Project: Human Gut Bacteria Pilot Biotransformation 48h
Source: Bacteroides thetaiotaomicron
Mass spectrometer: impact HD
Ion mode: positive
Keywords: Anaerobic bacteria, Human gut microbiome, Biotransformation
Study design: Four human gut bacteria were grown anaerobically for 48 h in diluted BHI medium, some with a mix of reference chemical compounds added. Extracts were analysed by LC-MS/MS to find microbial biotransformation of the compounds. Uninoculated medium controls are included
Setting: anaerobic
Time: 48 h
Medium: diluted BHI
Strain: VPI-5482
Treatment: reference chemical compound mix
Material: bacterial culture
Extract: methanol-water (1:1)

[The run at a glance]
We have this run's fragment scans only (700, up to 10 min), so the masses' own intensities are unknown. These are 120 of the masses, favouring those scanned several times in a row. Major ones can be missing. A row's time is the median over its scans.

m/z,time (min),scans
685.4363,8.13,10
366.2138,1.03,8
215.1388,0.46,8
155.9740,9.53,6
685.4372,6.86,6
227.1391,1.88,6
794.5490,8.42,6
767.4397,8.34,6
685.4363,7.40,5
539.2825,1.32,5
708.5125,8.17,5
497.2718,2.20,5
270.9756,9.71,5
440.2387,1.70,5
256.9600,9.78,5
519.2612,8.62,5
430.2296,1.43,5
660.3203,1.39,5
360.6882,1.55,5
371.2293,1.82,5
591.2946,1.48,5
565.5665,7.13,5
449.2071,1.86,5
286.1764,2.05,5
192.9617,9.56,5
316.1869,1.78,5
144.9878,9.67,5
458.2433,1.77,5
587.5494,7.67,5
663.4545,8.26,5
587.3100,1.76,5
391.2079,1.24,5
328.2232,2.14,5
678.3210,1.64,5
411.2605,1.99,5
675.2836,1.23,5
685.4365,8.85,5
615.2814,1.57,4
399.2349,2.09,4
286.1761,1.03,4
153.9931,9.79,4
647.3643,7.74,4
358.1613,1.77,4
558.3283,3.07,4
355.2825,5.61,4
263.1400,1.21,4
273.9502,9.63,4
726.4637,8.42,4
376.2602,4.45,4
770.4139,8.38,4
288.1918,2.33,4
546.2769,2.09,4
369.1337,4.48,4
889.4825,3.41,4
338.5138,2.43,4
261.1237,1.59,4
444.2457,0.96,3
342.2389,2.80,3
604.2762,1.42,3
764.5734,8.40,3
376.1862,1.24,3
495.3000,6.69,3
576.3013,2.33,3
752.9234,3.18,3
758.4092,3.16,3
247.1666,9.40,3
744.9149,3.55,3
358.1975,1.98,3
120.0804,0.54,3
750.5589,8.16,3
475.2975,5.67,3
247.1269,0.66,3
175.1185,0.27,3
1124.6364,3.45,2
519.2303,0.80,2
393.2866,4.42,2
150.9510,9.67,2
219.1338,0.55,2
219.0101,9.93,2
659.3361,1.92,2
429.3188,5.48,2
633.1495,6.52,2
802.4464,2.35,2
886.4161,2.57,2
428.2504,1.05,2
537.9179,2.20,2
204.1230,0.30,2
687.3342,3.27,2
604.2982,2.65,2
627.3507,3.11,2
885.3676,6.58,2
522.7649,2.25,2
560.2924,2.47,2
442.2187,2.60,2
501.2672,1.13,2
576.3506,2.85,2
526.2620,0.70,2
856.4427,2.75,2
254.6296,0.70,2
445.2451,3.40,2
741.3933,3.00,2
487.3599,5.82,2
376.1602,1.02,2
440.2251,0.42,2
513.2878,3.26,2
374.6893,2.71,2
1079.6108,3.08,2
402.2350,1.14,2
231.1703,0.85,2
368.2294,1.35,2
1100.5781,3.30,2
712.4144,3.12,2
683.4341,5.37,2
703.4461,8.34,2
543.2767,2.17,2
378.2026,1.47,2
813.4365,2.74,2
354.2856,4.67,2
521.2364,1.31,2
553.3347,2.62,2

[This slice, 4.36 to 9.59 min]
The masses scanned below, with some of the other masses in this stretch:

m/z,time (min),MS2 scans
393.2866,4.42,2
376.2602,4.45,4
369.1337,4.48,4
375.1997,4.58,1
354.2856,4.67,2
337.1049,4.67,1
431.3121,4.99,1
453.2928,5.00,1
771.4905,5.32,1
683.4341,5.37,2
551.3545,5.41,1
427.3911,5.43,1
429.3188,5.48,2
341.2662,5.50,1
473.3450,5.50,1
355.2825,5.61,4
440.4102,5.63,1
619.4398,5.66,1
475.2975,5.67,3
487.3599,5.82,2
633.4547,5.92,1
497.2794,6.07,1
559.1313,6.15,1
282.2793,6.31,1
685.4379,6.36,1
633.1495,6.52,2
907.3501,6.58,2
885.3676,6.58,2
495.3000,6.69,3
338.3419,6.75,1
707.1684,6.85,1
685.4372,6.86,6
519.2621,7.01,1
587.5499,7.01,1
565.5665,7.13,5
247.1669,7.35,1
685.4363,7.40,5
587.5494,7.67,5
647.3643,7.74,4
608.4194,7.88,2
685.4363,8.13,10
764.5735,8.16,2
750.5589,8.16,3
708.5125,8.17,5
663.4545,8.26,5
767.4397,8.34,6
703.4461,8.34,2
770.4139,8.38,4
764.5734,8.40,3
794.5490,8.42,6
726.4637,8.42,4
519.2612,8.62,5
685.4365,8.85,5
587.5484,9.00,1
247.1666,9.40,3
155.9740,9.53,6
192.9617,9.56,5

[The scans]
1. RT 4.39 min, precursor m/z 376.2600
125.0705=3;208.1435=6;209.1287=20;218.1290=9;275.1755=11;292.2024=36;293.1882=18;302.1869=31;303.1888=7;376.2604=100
Assigned product ions: 302.1869 C17H24N3O2+, 292.2024 C16H26N3O2+. [M+H]+ of C21H33N3O3, probably CC(C)(C)C(=O)Nc1cc(NC(=O)C(C)(C)C)cc(NC(=O)C(C)(C)C)c1. Confidence 0.71. Class: Benzene and substituted derivatives.
Structure candidates for C21H33N3O3 [M+H]+, most likely first:
CC(C)(C)C(=O)Nc1cc(NC(=O)C(C)(C)C)cc(NC(=O)C(C)(C)C)c1 0.71
not listed 0.29

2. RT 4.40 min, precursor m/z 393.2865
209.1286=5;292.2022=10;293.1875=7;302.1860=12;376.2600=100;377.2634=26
Elutes with scan 1, and the two masses fit one molecule, C21H33N3O3, as [M+H]+ there and [M+NH4]+ here. Precursor loses NH3 to 376.2600. Tentatively CC(C)(C)C(=O)Nc1cc(NC(=O)C(C)(C)C)cc(NC(=O)C(C)(C)C)c1 (C21H33N3O3, [M+NH4]+). Confidence 0.67. Class: Benzene and substituted derivatives.
Structure candidates for C21H33N3O3 [M+NH4]+, most likely first:
CC(C)(C)C(=O)Nc1cc(NC(=O)C(C)(C)C)cc(NC(=O)C(C)(C)C)c1 0.67
N-[3,5-bis(2-methylbutanoylamino)phenyl]-2-methylbutanamide, CCC(C)C(=O)Nc1cc(NC(=O)C(C)CC)cc(NC(=O)C(C)CC)c1 0.05
not listed 0.28

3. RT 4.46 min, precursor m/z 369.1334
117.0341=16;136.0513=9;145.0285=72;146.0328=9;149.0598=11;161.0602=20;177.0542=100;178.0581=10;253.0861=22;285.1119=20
Assigned ions: 177.0542 C10H9O3+, 145.0285 C9H5O2+. [M+H]+ of curcumin (C21H20O6); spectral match. COc1cc(C=CC(=O)CC(=O)C=Cc2ccc(O)c(OC)c2)ccc1O Alternative with the same formula: COc1cc(C=CC(=O)C=C(O)C=Cc2ccc(O)c(OC)c2)ccc1O. Compound class: Phenylpropanoids and polyketides > Diarylheptanoids.

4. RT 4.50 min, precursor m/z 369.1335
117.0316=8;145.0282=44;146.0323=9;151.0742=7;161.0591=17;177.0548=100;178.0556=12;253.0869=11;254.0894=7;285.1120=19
Diagnostic: 177.0548 feruloyl acylium. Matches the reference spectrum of curcumin. Formula C21H20O6, ion [M+H]+, structure COc1cc(C=CC(=O)CC(=O)C=Cc2ccc(O)c(OC)c2)ccc1O. The isomer COc1cc(C=CC(=O)C=C(O)C=Cc2ccc(O)c(OC)c2)ccc1O fits about as well. Class: Phenylpropanoids and polyketides > Diarylheptanoids.

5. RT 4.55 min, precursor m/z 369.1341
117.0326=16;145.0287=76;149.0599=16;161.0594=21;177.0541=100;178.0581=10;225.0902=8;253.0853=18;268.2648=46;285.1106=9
C21H20O6, seen as [M+H]+. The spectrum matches curcumin, COc1cc(C=CC(=O)CC(=O)C=Cc2ccc(O)c(OC)c2)ccc1O (MSI level 2). Alternative with the same formula: COc1cc(C=CC(=O)C=C(O)C=Cc2ccc(O)c(OC)c2)ccc1O. Belongs to Diarylheptanoids.

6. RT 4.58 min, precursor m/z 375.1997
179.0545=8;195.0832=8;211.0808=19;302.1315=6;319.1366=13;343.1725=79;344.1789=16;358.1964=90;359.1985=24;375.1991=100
Precursor loses CH4O to 343.1725, C4H8 to 319.1366. Assigned product ions: 343.1725 C21H27O2S+, 319.1366 C18H23O3S+, 195.0832 C11H15OS+. Best ion formula, uncertain: C22H31O3S+. Confidence 0.67.
Structure candidates for C22H30O3S [M+H]+, most likely first:
Cc1cc(S(=O)c2cc(C)c(O)c(C(C)(C)C)c2)cc(C(C)(C)C)c1O 0.24
Cc1cc(O)c(C(C)(C)C)cc1S(=O)c1cc(C(C)(C)C)c(O)cc1C 0.23
Cc1cc(O)cc(C(C)(C)C)c1S(=O)c1c(C)cc(O)cc1C(C)(C)C 0.04
not listed 0.49

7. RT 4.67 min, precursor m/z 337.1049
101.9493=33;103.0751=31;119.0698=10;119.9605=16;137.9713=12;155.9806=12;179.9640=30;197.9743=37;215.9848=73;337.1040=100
Composition C18H18NaO5+; not identified further. Another ion of the same compound would help confirm this. Much of the strong signal is not assigned to this ion.

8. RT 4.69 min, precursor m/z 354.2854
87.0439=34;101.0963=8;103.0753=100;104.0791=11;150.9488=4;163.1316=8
Assigned ions: 103.0753 C5H11O2+, 101.0963 C6H13O+, 87.0439 C4H7O2+. Likely formula C17H36O6 ([M+NH4]+, ion C17H40NO6+). Confidence 0.70. Class: Organooxygen compounds.
Structure candidates for C17H36O6 [M+NH4]+, most likely first:
CCCCOCCOCCOCOCCOCCOCCCC 0.45
CC(C)COCCOCCOCOCCOCCOCC(C)C 0.03
not listed 0.52

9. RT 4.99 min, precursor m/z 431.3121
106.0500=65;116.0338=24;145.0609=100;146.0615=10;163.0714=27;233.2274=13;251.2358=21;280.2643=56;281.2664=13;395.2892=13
Precursor loses 2 H2O to 395.2892. Fragments: 145.0609 C5H9N2O3+, 106.0500 C3H8NO3+. Tentatively N-3-hydroxy-13-methyl-hexadecanoyl glycyl-serine, CC(C)CCCCCCCCCCCC(O)CC(=O)NCC(=O)NC(CO)C(=O)O or a related isomer (C22H42N2O6, [M+H]+). Confidence 0.64. Class: Carboxylic acids and derivatives.

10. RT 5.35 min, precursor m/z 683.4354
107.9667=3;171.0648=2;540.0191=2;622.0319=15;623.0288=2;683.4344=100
Best ion formula, uncertain: C35H64NaO11+. Another ion of the same compound would help confirm this.

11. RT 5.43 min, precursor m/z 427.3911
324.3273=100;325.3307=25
Composition C25H51N2O3+; not identified further. A better scan would help confirm this.

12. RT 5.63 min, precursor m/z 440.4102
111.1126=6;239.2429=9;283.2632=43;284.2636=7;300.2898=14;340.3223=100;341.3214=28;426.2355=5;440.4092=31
Composition C27H54NO3+; not identified further. A better scan would help confirm this.

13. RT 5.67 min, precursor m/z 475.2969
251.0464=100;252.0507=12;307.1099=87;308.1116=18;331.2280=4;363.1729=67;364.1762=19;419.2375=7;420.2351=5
Peaks explained: 363.1729 C20H28O4P+, 307.1099 C16H20O4P+, 251.0464 C12H12O4P+. Likely formula C28H43O4P ([M+H]+, ion C28H44O4P+). Confidence 0.90. Class: Organic phosphoric acids and derivatives.

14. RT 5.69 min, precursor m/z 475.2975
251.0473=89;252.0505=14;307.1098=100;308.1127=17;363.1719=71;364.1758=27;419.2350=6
Likely formula C28H43O4P ([M+H]+, ion C28H44O4P+). Confidence 0.90. Class: Organic phosphoric acids and derivatives.

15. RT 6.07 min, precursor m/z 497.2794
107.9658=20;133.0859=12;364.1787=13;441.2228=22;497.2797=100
Best ion formula, uncertain: C32H37N2O3+.

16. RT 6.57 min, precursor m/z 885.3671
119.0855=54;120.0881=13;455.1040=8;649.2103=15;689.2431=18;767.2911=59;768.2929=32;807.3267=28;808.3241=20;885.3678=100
Assigned product ions: 649.2103 C35H39O8P2+, 455.1040 C27H20O5P+, 119.0855 C9H11+. Tentatively CC(C)(c1ccccc1)c1ccc(OP2(=O)OCC3(CO2)COP(=O)(Oc2ccc(C(C)(C)c4ccccc4)cc2C(C)(C)c2ccccc2)OC3)c(C(C)(C)c2ccccc2)c1 (C53H58O8P2, [M+H]+). Confidence 0.55.
Structure candidates for C53H58O8P2 [M+H]+, most likely first:
CC(C)(c1ccccc1)c1ccc(OP2(=O)OCC3(CO2)COP(=O)(Oc2ccc(C(C)(C)c4ccccc4)cc2C(C)(C)c2ccccc2)OC3)c(C(C)(C)c2ccccc2)c1 0.55
not listed 0.45

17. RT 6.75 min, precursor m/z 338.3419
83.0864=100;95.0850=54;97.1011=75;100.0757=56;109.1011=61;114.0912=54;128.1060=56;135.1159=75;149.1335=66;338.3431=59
Fragments: 135.1159 C10H15+, 109.1011 C8H13+, 97.1011 C7H13+, 83.0864 C6H11+. Likely formula C22H43NO ([M+H]+, ion C22H44NO+). Confidence 0.96. Class: Fatty Acyls.

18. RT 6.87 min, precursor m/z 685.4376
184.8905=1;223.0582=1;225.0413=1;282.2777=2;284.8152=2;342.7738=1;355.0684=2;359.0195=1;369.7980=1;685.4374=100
Likely siloxane background ion. A better scan would help confirm this. Confidence 0.87.

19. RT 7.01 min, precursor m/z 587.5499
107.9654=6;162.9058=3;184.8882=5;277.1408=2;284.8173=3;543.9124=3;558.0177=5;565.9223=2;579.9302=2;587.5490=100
Composition C36H72N2NaO2+; not identified further. Another ion of the same compound would help confirm this.

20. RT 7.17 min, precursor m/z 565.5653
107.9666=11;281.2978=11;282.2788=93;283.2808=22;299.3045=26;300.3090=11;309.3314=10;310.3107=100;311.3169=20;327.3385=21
Best ion formula, uncertain: C36H73N2O2+. The call may need more than this one scan. Confidence 0.73.
Structure candidates for C36H72N2O2 [M+H]+, most likely first:
N-[2-(hexadecanoylamino)ethyl]octadecanamide, CCCCCCCCCCCCCCCCCC(=O)NCCNC(=O)CCCCCCCCCCCCCCC 0.10
CCCCCCCCCCCCCCCC(=O)NCCN(CC)C(=O)CCCCCCCCCCCCCCC (in silico) 0.04
not listed 0.86

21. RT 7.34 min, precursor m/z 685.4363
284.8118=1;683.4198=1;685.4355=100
Likely siloxane background ion. A better scan would help confirm this. Confidence 0.84.

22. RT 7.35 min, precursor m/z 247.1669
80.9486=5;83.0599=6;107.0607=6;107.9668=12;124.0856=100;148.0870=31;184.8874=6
Composition C12H19N6+; not identified further. A better scan would help confirm this.

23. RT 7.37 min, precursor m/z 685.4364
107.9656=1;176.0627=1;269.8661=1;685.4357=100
Likely siloxane background ion. A better scan would help confirm this. Confidence 0.90.

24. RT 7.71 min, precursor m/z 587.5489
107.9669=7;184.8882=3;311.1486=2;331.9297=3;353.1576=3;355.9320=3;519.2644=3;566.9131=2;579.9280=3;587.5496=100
Likely inorganic or metal-containing ion. Confidence 0.65.

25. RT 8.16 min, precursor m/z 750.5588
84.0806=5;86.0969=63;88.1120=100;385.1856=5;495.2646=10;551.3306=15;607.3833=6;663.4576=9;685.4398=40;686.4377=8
Low-mass fragments fit 88.1120 C5H14N+, 86.0969 C5H12N+, 84.0806 C5H10N+.

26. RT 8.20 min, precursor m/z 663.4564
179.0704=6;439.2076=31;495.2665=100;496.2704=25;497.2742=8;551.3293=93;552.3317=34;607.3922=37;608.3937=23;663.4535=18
Losses: C4H8 (butene) to 607.3922. Putatively Tris(2,4-di-tert-butylphenyl)phosphate (C42H63O4P, [M+H]+): CC(C)(C)c1ccc(OP(=O)(Oc2ccc(C(C)(C)C)cc2C(C)(C)C)Oc2ccc(C(C)(C)C)cc2C(C)(C)C)c(C(C)(C)C)c1. Class: Organic phosphoric acids and derivatives.

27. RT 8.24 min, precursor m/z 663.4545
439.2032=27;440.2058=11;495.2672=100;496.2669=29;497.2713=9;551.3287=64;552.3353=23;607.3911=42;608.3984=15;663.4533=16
The precursor loses C4H8 (butene) to 607.3911. [M+H]+ of Tris(2,4-di-tert-butylphenyl)phosphate (C42H63O4P); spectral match. CC(C)(C)c1ccc(OP(=O)(Oc2ccc(C(C)(C)C)cc2C(C)(C)C)Oc2ccc(C(C)(C)C)cc2C(C)(C)C)c(C(C)(C)C)c1. Belongs to Organic acids and derivatives > Organic phosphoric acids and derivatives.

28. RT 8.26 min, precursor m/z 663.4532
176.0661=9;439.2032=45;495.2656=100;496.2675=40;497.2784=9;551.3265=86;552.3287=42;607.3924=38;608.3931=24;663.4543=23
Peaks explained: 551.3265 C34H48O4P+, 495.2656 C30H40O4P+, 439.2032 C26H32O4P+. Level 2: Tris(2,4-di-tert-butylphenyl)phosphate | C42H63O4P | [M+H]+ | CC(C)(C)c1ccc(OP(=O)(Oc2ccc(C(C)(C)C)cc2C(C)(C)C)Oc2ccc(C(C)(C)C)cc2C(C)(C)C)c(C(C)(C)C)c1. Compound class: Organic acids and derivatives / Organic phosphoric acids and derivatives.

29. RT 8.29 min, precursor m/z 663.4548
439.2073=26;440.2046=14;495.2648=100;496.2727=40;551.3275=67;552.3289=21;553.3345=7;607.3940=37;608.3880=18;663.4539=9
Fragment formulas: 551.3275 C34H48O4P+, 495.2648 C30H40O4P+. Neutral formula C42H63O4P ([M+H]+); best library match Tris(2,4-di-tert-butylphenyl)phosphate, SMILES C(C)(C)(C)c1cc(C(C)(C)C)ccc1OP(=O)(Oc1ccc(C(C)(C)C)cc1C(C)(C)C)Oc1ccc(C(C)(C)C)cc1C(C)(C)C. Belongs to Organic acids and derivatives > Organic phosphoric acids and derivatives.

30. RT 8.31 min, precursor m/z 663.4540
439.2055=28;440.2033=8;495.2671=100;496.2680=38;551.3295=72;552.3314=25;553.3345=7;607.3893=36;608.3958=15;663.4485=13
Peaks explained: 607.3893 C38H56O4P+, 551.3295 C34H48O4P+, 495.2671 C30H40O4P+. Putatively Tris(2,4-di-tert-butylphenyl)phosphate (C42H63O4P, [M+H]+): CC(C)(C)c1ccc(OP(=O)(Oc2ccc(C(C)(C)C)cc2C(C)(C)C)Oc2ccc(C(C)(C)C)cc2C(C)(C)C)c(C(C)(C)C)c1. Class: Organic phosphoric acids and derivatives.

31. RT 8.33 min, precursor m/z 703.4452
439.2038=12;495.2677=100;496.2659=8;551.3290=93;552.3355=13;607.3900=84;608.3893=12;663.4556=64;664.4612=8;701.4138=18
Assigned ions: 663.4556 C42H64O4P+, 551.3290 C34H48O4P+, 439.2038 C26H32O4P+. Best ion formula, uncertain: C42H65NaO5P+. Confidence 0.87.

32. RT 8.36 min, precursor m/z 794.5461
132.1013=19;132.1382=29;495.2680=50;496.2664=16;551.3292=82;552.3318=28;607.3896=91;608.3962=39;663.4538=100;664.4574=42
Low-mass fragments fit 132.1382 C7H18NO+.

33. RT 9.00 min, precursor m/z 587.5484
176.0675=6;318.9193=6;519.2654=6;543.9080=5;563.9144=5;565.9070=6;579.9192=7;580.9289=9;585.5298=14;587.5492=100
Likely inorganic or metal-containing ion. Confidence 0.65.

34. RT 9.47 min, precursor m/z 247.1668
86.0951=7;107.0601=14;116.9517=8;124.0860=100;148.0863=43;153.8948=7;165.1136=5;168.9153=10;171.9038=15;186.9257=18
Composition C12H19N6+; not identified further. A better scan would help confirm this. Confidence 0.90.

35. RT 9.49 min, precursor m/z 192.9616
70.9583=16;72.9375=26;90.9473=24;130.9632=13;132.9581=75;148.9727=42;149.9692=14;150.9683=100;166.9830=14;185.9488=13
Likely inorganic or metal-containing ion. Confidence 0.80.

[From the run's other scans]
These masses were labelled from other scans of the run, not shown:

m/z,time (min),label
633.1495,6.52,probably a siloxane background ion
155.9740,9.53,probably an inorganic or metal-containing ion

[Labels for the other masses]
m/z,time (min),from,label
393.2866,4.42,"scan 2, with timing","probably [M+NH4]+ of the molecule that gives 376.2602 (C21H33N3O3), usually a lab contaminant"
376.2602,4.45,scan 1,"likely CC(C)(C)C(=O)Nc1cc(NC(=O)C(C)(C)C)cc(NC(=O)C(C)(C)C)c1, C21H33N3O3 [M+H]+, usually a lab contaminant"
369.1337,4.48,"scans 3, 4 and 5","putatively curcumin or an isomer, C21H20O6 [M+H]+"
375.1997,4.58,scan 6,tentatively C22H31O3S+
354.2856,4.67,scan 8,probably C17H36O6 [M+NH4]+
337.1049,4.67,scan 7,probably C18H18NaO5+ (the spectrum may be mixed)
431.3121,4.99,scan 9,"tentatively N-3-hydroxy-13-methyl-hexadecanoyl glycyl-serine or an isomer, C22H42N2O6 [M+H]+"
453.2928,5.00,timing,probably [M+Na]+ of the molecule that gives 431.3121 (C22H42N2O6)
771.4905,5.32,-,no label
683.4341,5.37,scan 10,tentatively C35H64NaO11+
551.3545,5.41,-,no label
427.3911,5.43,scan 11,probably C25H51N2O3+
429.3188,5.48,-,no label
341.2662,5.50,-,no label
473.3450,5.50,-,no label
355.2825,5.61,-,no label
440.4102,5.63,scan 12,probably C27H54NO3+
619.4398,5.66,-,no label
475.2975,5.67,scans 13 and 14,probably C28H43O4P [M+H]+
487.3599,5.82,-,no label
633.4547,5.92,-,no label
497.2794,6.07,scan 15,tentatively C32H37N2O3+
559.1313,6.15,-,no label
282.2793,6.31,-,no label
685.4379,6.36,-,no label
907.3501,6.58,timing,"probably [M+Na]+ of the molecule that gives 885.3676 (C53H58O8P2), usually a lab contaminant"
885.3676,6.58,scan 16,"tentatively CC(C)(c1ccccc1)c1ccc(OP2(=O)OCC3(CO2)COP(=O)(Oc2ccc(C(C)(C)c4ccccc4)cc2C(C)(C)c2ccccc2)OC3)c(C(C)(C)c2ccccc2)c1, C53H58O8P2 [M+H]+, usually a lab contaminant"
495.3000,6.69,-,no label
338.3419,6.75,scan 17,probably C22H43NO [M+H]+
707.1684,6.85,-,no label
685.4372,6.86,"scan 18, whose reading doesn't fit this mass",no label
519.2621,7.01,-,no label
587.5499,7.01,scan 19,probably C36H72N2NaO2+
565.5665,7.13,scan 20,tentatively C36H73N2O2+
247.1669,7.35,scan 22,probably C12H19N6+
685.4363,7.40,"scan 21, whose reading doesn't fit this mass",no label
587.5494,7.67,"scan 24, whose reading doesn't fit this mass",no label
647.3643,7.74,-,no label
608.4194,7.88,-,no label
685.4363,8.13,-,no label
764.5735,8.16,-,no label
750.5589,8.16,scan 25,no label
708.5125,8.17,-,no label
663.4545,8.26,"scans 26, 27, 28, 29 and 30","putatively Tris(2,4-di-tert-butylphenyl)phosphate, C42H63O4P [M+H]+, usually a lab contaminant"
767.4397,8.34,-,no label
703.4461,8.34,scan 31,tentatively C42H65NaO5P+
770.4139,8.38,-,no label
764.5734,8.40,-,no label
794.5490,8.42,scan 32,no label
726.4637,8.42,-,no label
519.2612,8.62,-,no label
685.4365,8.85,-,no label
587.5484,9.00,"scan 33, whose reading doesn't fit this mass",no label
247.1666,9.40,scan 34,probably C12H19N6+
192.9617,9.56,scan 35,probably an inorganic or metal-containing ion

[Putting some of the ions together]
- At 4.45 min, 2 masses probably come from one molecule, likely CC(C)(C)C(=O)Nc1cc(NC(=O)C(C)(C)C)cc(NC(=O)C(C)(C)C)c1 (C21H33N3O3), usually a lab contaminant: 376.2602 [M+H]+ and 393.2866 [M+NH4]+.
- At 4.99 min, 2 masses probably come from one molecule, tentatively N-3-hydroxy-13-methyl-hexadecanoyl glycyl-serine or an isomer (C22H42N2O6): 431.3121 [M+H]+ and 453.2928 [M+Na]+.
- At 6.58 min, 2 masses probably come from one molecule, tentatively CC(C)(c1ccccc1)c1ccc(OP2(=O)OCC3(CO2)COP(=O)(Oc2ccc(C(C)(C)c4ccccc4)cc2C(C)(C)c2ccccc2)OC3)c(C(C)(C)c2ccccc2)c1 (C53H58O8P2), usually a lab contaminant: 885.3676 [M+H]+ and 907.3501 [M+Na]+.